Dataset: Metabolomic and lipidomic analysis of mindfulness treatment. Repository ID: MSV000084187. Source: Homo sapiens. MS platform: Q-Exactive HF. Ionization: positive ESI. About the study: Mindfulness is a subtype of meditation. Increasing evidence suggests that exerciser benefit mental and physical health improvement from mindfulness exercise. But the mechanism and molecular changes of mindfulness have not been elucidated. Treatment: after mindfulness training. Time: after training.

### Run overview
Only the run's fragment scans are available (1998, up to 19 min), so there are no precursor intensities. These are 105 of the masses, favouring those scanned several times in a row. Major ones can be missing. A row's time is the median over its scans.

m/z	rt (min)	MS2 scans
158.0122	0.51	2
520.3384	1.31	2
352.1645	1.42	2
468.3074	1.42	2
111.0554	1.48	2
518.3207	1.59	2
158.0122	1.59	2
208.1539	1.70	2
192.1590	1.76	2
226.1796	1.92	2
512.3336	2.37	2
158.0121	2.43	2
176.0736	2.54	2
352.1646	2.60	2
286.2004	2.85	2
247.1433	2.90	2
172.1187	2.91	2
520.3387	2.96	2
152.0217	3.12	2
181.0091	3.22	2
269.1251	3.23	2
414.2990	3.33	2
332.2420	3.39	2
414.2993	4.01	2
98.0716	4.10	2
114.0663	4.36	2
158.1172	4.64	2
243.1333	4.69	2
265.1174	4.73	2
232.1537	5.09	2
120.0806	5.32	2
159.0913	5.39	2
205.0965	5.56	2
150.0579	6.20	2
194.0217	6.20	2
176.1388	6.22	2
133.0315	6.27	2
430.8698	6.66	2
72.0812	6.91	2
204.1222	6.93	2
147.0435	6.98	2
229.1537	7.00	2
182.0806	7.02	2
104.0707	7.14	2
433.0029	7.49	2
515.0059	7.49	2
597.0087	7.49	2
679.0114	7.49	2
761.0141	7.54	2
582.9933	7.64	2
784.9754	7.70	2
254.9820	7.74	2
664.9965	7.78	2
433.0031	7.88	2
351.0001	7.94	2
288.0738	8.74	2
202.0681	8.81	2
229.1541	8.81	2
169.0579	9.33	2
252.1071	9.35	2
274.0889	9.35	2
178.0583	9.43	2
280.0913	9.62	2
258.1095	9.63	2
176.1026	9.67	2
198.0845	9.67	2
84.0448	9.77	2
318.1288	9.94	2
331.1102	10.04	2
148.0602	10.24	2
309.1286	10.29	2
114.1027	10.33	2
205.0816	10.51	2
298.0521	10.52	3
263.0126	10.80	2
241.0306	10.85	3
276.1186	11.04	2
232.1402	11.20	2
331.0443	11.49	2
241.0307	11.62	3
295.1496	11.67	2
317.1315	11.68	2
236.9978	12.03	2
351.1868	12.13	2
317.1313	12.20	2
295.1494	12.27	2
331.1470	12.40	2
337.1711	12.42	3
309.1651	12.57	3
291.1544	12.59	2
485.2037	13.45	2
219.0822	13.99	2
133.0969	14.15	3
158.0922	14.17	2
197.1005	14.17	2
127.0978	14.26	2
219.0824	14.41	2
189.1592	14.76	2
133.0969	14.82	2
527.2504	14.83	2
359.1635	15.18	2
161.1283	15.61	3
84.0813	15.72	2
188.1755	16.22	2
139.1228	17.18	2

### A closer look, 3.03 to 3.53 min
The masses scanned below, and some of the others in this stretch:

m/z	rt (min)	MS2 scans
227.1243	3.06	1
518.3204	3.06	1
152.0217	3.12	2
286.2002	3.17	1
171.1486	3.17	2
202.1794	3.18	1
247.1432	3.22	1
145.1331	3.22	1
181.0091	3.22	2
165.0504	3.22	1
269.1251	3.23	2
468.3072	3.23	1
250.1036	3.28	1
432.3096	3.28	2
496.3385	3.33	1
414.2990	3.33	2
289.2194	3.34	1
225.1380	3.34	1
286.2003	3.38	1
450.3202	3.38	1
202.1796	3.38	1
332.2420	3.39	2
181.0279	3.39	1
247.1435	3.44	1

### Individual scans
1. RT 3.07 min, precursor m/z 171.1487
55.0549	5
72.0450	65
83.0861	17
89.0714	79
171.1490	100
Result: Ion C9H19N2O+, likely [M+H]+ of C9H18N2O; structure open.
Assigned peaks: 171.1490 = C9H19N2O+ precursor | 89.0714 = C3H9N2O+ | 83.0861 = C6H11+ | 72.0450 = C3H6NO+ | 55.0549 = C4H7+
Ranked candidates for C9H18N2O [M+H]+: 3-Cyclohexyl-1,1-dimethylurea, CN(C)C(=O)NC1CCCCC1 (0.28) | other (0.72)

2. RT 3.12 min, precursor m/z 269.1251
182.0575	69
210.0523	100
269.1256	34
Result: Ion C14H18N2NaO2+, likely [M+Na]+ of C14H18N2O2; structure open. This scan alone may not settle the call.
Assigned peaks: 269.1256 = C14H18N2NaO2+ precursor | 210.0523 = C11H9NNaO2+ | 182.0575 = C10H9NNaO+
Ranked candidates for C14H18N2O2 [M+Na]+: Quinterenol, CC(C)NCC(O)c1ccc(O)c2ncccc12 (0.26) | other (0.74)

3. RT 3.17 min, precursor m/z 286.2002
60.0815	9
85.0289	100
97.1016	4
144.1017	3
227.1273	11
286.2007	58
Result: The ion is C15H28NO4+. Likely class: Fatty Acyls.
Assigned peaks: 286.2007 = C15H28NO4+ precursor | 227.1273 = C12H19O4+ | 97.1016 = C7H13+ | 85.0289 = C4H5O2+ | 60.0815 = C3H10N+

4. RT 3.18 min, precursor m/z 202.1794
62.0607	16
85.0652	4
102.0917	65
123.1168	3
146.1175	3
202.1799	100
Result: [M+H]+ of C11H23NO2; a weak lead is 4-Hydroxy-1-(2-hydroxyethyl)-2,2,6,6-tetramethylpiperidine, CC1(C)CC(O)CC(C)(C)N1CCO or something close to it. Likely class: Piperidines.
Assigned peaks: 202.1799 = C11H24NO2+ precursor | 146.1175 = C7H16NO2+ | 123.1168 = C9H15+ | 102.0917 = C5H12NO+ | 85.0652 = C5H9O+ | 62.0607 = C2H8NO+
Ranked candidates for C11H23NO2 [M+H]+: 4-Hydroxy-1-(2-hydroxyethyl)-2,2,6,6-tetramethylpiperidine, CC1(C)CC(O)CC(C)(C)N1CCO (0.39) | 1-(2-hydroxyethyl)-2,2,5,6-tetramethylpiperidin-4-ol, CC1C(O)CC(C)(C)N(CCO)C1C (0.04) | 1-(2-hydroxyethyl)-2,2,5,5-tetramethylpiperidin-4-ol, CC1(C)CN(CCO)C(C)(C)CC1O (0.04) | other (0.53)

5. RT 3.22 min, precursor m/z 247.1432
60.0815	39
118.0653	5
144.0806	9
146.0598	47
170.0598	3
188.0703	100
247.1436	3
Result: Appears at about the same time as scan 2, and the two masses fit one molecule, C14H18N2O2, as [M+Na]+ there and [M+H]+ here. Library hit: Hypaphorine; C14H18N2O2; [M+H]+; C[N+](C)(C)C(Cc1c[nH]c2ccccc12)C(=O)[O-]. A positional isomer or stereoisomer could give the same spectrum.
Assigned peaks: 247.1436 = C14H19N2O2+ precursor | 188.0703 = C11H10NO2+ | 170.0598 = C11H8NO+ | 146.0598 = C9H8NO+ | 144.0806 = C10H10N+ | 118.0653 = C8H8N+ (piece *c1c[nH]c2ccccc12) | 60.0815 = C3H10N+ protonated trimethylamine

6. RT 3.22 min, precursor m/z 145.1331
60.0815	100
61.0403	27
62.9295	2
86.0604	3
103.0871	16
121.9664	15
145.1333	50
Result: [M+H]+ of C7H16N2O; a weak lead is 1,3-Dipropan-2-ylurea, CC(C)NC(=O)NC(C)C or something close to it. Likely class: Organic carbonic acids and derivatives.
Assigned peaks: 145.1333 = C7H17N2O+ precursor | 103.0871 = C4H11N2O+ | 60.0815 = C3H10N+
Ranked candidates for C7H16N2O [M+H]+: 1,3-Dipropan-2-ylurea, CC(C)NC(=O)NC(C)C (0.40) | other (0.60)

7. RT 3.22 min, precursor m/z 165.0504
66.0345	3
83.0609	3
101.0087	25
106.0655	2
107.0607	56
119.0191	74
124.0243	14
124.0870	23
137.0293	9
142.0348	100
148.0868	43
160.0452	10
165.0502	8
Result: Reads as magnesium adduct ion (MgC6H9N2O2+).

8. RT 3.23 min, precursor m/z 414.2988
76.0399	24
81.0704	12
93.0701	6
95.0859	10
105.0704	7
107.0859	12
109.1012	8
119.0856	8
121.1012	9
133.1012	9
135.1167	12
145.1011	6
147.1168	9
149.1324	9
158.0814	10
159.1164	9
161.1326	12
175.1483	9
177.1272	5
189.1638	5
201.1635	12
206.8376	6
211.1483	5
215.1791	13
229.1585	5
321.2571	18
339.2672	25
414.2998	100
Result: The ion is C26H40NO3+.
Assigned peaks: 414.2998 = C26H40NO3+ precursor | 321.2571 = C24H33+ | 229.1585 = C16H21O+ | 215.1791 = C16H23+ | 211.1483 = C16H19+ | 201.1635 = C15H21+ | 189.1638 = C14H21+ | 177.1272 = C12H17O+ | 175.1483 = C13H19+ | 161.1326 = C12H17+ | 159.1164 = C12H15+ | 158.0814 = C7H12NO3+ | 149.1324 = C11H17+ | 147.1168 = C11H15+ | 145.1011 = C11H13+ | 135.1167 = C10H15+ | 133.1012 = C10H13+ | 121.1012 = C9H13+ | 119.0856 = C9H11+ | 109.1012 = C8H13+ | 107.0859 = C8H11+ | 105.0704 = C8H9+ | 95.0859 = C7H11+ | 93.0701 = C7H9+ | 81.0704 = C6H9+ | 76.0399 = C2H6NO2+

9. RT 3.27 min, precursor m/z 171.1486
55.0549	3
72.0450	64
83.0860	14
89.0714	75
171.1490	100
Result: Ion C9H19N2O+, likely [M+H]+ of C9H18N2O; structure open.
Assigned peaks: 171.1490 = C9H19N2O+ precursor | 89.0714 = C3H9N2O+ | 83.0860 = C6H11+ | 72.0450 = C3H6NO+ | 55.0549 = C4H7+
Ranked candidates for C9H18N2O [M+H]+: 3-Cyclohexyl-1,1-dimethylurea, CN(C)C(=O)NC1CCCCC1 (0.28) | other (0.72)

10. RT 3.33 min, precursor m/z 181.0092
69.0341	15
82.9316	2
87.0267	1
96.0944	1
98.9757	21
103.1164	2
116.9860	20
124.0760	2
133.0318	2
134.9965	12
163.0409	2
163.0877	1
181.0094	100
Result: No confident formula. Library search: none.

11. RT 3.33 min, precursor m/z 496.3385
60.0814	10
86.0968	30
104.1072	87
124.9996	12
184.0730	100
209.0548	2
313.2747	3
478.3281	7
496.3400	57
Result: Lipid: LPC 16:0 (C24H50NO7P, [M+H]+). The spectrum gives chain length, not branching or attachment site.
Assigned peaks: 496.3400 = C24H51NO7P+ precursor | 478.3281 = C24H49NO6P+ | 184.0730 = C5H15NO4P+ | 124.9996 = C2H6O4P+ | 104.1072 = C5H14NO+ | 86.0968 = C5H12N+ | 60.0814 = C3H10N+

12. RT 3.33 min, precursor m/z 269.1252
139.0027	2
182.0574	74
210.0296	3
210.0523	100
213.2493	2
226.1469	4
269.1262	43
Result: Appears at about the same time as scan 5, and the two masses fit one molecule, C14H18N2O2, as [M+H]+ there and [M+Na]+ here. That would make the ion C14H18N2NaO2+.
Assigned peaks: 269.1262 = C14H18N2NaO2+ precursor | 210.0523 = C11H9NNaO2+ | 182.0574 = C10H9NNaO+
Ranked candidates for C14H18N2O2 [M+Na]+: Quinterenol, CC(C)NCC(O)c1ccc(O)c2ncccc12 (0.23) | other (0.77)

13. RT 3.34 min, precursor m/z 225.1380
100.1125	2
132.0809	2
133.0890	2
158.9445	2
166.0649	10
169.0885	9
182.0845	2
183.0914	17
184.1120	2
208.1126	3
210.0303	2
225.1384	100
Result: Ion C15H17N2+, likely [M+H]+ of C15H16N2; structure open.
Assigned peaks: 225.1384 = C15H17N2+ precursor | 208.1126 = C15H14N+ | 184.1120 = C13H14N+ | 183.0914 = C12H11N2+ | 169.0885 = C12H11N+• | 166.0649 = C12H8N+ | 132.0809 = C9H10N+

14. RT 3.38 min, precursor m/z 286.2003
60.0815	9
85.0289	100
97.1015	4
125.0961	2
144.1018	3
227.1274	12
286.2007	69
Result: The ion is C15H28NO4+.
Assigned peaks: 286.2007 = C15H28NO4+ precursor | 227.1274 = C12H19O4+ | 97.1015 = C7H13+ | 85.0289 = C4H5O2+ | 60.0815 = C3H10N+

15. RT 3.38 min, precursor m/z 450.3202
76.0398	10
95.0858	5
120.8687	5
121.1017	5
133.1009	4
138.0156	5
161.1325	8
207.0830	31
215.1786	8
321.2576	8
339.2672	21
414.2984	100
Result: Ion formula probably C26H44NO5+. Another ion of the same compound would help confirm this.

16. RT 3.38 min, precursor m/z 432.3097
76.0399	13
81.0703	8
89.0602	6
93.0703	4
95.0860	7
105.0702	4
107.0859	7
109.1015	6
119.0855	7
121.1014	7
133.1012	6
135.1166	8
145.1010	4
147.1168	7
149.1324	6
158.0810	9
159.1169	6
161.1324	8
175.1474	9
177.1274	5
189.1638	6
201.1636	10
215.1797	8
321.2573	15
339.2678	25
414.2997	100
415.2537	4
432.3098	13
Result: C26H43NO5, seen as [M+H-H2O]+. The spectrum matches Glycoursodeoxycholic acid, CC(CCC(=O)NCC(=O)O)C1CCC2C3C(O)CC4CC(O)CCC4(C)C3CCC12C (MSI level 2). (Steroids and steroid derivatives).
Assigned peaks: 432.3098 = C26H42NO4+ precursor | 414.2997 = C26H40NO3+ | 339.2678 = C24H35O+ | 321.2573 = C24H33+ | 215.1797 = C16H23+ | 201.1636 = C15H21+ | 189.1638 = C14H21+ | 177.1274 = C12H17O+ | 175.1474 = C13H19+ | 161.1324 = C12H17+ | 159.1169 = C12H15+ | 158.0810 = C7H12NO3+ (piece *C(C)CCC(=O)NCC(=O)O) | 149.1324 = C11H17+ | 147.1168 = C11H15+ | 145.1010 = C11H13+ | 135.1166 = C10H15+ | 133.1012 = C10H13+ | 121.1014 = C9H13+ | 119.0855 = C9H11+ | 109.1015 = C8H13+ | 107.0859 = C8H11+ | 105.0702 = C8H9+ | 95.0860 = C7H11+ | 93.0703 = C7H9+ | 81.0703 = C6H9+ | 76.0399 = C2H6NO2+

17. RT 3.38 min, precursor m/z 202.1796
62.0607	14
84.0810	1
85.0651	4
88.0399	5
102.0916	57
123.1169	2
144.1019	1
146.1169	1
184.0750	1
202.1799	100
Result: [M+H]+ of C11H23NO2; a weak lead is 4-Hydroxy-1-(2-hydroxyethyl)-2,2,6,6-tetramethylpiperidine, CC1(C)CC(O)CC(C)(C)N1CCO or something close to it. Likely class: Piperidines.
Assigned peaks: 202.1799 = C11H24NO2+ precursor | 102.0916 = C5H12NO+ | 88.0399 = C3H6NO2+ | 85.0651 = C5H9O+ | 62.0607 = C2H8NO+
Ranked candidates for C11H23NO2 [M+H]+: 4-Hydroxy-1-(2-hydroxyethyl)-2,2,6,6-tetramethylpiperidine, CC1(C)CC(O)CC(C)(C)N1CCO (0.39) | 1-(2-hydroxyethyl)-2,2,5,6-tetramethylpiperidin-4-ol, CC1C(O)CC(C)(C)N(CCO)C1C (0.04) | 1-(2-hydroxyethyl)-2,2,5,5-tetramethylpiperidin-4-ol, CC1(C)CN(CCO)C(C)(C)CC1O (0.04) | other (0.53)

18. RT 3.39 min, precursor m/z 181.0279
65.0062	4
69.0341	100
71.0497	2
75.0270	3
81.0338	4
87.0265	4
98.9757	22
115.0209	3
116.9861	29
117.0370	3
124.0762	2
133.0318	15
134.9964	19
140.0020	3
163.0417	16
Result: Reads as calcium adduct ion (CaC6H9N2O2+). This scan alone may not settle the call.

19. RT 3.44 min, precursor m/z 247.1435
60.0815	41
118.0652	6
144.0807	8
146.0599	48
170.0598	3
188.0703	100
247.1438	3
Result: C14H18N2O2, seen as [M+H]+. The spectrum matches Hypaphorine, C[N+](C)(C)C(Cc1c[nH]c2ccccc12)C(=O)[O-] (MSI level 2). Compound class: Carboxylic acids and derivatives.
Assigned peaks: 247.1438 = C14H19N2O2+ precursor | 188.0703 = C11H10NO2+ | 170.0598 = C11H8NO+ | 146.0599 = C9H8NO+ | 144.0807 = C10H10N+ | 118.0652 = C8H8N+ (piece *c1c[nH]c2ccccc12) | 60.0815 = C3H10N+ protonated trimethylamine

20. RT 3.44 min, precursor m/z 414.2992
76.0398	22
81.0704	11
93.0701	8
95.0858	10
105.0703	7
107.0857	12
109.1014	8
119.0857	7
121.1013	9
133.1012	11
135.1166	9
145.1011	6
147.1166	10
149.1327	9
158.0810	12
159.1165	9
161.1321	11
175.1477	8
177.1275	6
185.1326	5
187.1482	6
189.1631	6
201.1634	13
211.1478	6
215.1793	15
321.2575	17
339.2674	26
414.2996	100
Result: Elutes with scan 16, and the two masses fit one molecule, C26H43NO5, as [M+H-H2O]+ there and [M+H-2H2O]+ here. The ion is then C26H40NO3+.
Assigned peaks: 414.2996 = C26H40NO3+ precursor | 339.2674 = C24H35O+ | 321.2575 = C24H33+ | 215.1793 = C16H23+ | 211.1478 = C16H19+ | 201.1634 = C15H21+ | 189.1631 = C14H21+ | 187.1482 = C14H19+ | 185.1326 = C14H17+ | 177.1275 = C12H17O+ | 175.1477 = C13H19+ | 161.1321 = C12H17+ | 159.1165 = C12H15+ | 158.0810 = C7H12NO3+ | 149.1327 = C11H17+ | 147.1166 = C11H15+ | 145.1011 = C11H13+ | 135.1166 = C10H15+ | 133.1012 = C10H13+ | 121.1013 = C9H13+ | 119.0857 = C9H11+ | 109.1014 = C8H13+ | 107.0857 = C8H11+ | 105.0703 = C8H9+ | 95.0858 = C7H11+ | 93.0701 = C7H9+ | 81.0704 = C6H9+ | 76.0398 = C2H6NO2+

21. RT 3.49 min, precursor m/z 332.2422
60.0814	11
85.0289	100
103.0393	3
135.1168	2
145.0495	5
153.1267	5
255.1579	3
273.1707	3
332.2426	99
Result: CAR 10:0;O, C17H33NO5, [M+H]+; acylcarnitine by its class-specific fragments.
Assigned peaks: 332.2426 = C17H34NO5+ precursor | 153.1267 = C10H17O+ | 145.0495 = C6H9O4+ | 85.0289 = C4H5O2+ | 60.0814 = C3H10N+

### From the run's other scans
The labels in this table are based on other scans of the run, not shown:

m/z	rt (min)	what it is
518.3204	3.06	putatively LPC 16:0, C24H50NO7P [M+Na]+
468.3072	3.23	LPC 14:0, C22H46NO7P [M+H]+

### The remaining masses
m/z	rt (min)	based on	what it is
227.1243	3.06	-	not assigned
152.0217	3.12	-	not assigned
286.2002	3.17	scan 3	C15H28NO4+
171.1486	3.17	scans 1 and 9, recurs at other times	probably C9H18N2O [M+H]+ (perhaps background, or a peak's tail)
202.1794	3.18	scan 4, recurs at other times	tentatively 4-Hydroxy-1-(2-hydroxyethyl)-2,2,6,6-tetramethylpiperidine or an isomer, C11H23NO2 [M+H]+, usually a lab contaminant (perhaps background, or a peak's tail)
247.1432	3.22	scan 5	putatively Hypaphorine, C14H18N2O2 [M+H]+
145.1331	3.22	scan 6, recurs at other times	tentatively 1,3-Dipropan-2-ylurea or an isomer, C7H16N2O [M+H]+, usually a lab contaminant (perhaps background, or a peak's tail)
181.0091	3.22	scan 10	not assigned
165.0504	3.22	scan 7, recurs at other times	probably a magnesium adduct ion (perhaps background, or a peak's tail)
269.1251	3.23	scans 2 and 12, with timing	probably [M+Na]+ of the molecule that gives 247.1432 (putatively Hypaphorine)
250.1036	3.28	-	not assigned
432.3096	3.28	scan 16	putatively Glycoursodeoxycholic acid, C26H43NO5 [M+H-H2O]+
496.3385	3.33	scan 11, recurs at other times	LPC 16:0, C24H50NO7P [M+H]+ (perhaps background, or a peak's tail)
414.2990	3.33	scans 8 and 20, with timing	probably [M+H-2H2O]+ of the molecule that gives 432.3096 (putatively Glycoursodeoxycholic acid)
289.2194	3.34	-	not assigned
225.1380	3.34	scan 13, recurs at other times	probably C15H16N2 [M+H]+ (perhaps background, or a peak's tail)
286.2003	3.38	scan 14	C15H28NO4+
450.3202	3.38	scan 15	tentatively C26H44NO5+
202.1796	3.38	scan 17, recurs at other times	tentatively 4-Hydroxy-1-(2-hydroxyethyl)-2,2,6,6-tetramethylpiperidine or an isomer, C11H23NO2 [M+H]+, usually a lab contaminant (perhaps background, or a peak's tail)
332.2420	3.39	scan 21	CAR 10:0;O, C17H33NO5 [M+H]+
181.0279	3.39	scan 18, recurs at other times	probably a calcium adduct ion (perhaps background, or a peak's tail)
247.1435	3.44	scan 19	putatively Hypaphorine, C14H18N2O2 [M+H]+

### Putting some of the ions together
- At 3.22 min, 2 masses probably come from one molecule, putatively Hypaphorine (C14H18N2O2): 247.1432 [M+H]+ and 269.1251 [M+Na]+.
- At 3.28 min, 2 masses probably come from one molecule, putatively Glycoursodeoxycholic acid (C26H43NO5): 432.3096 [M+H-H2O]+ and 414.2990 [M+H-2H2O]+.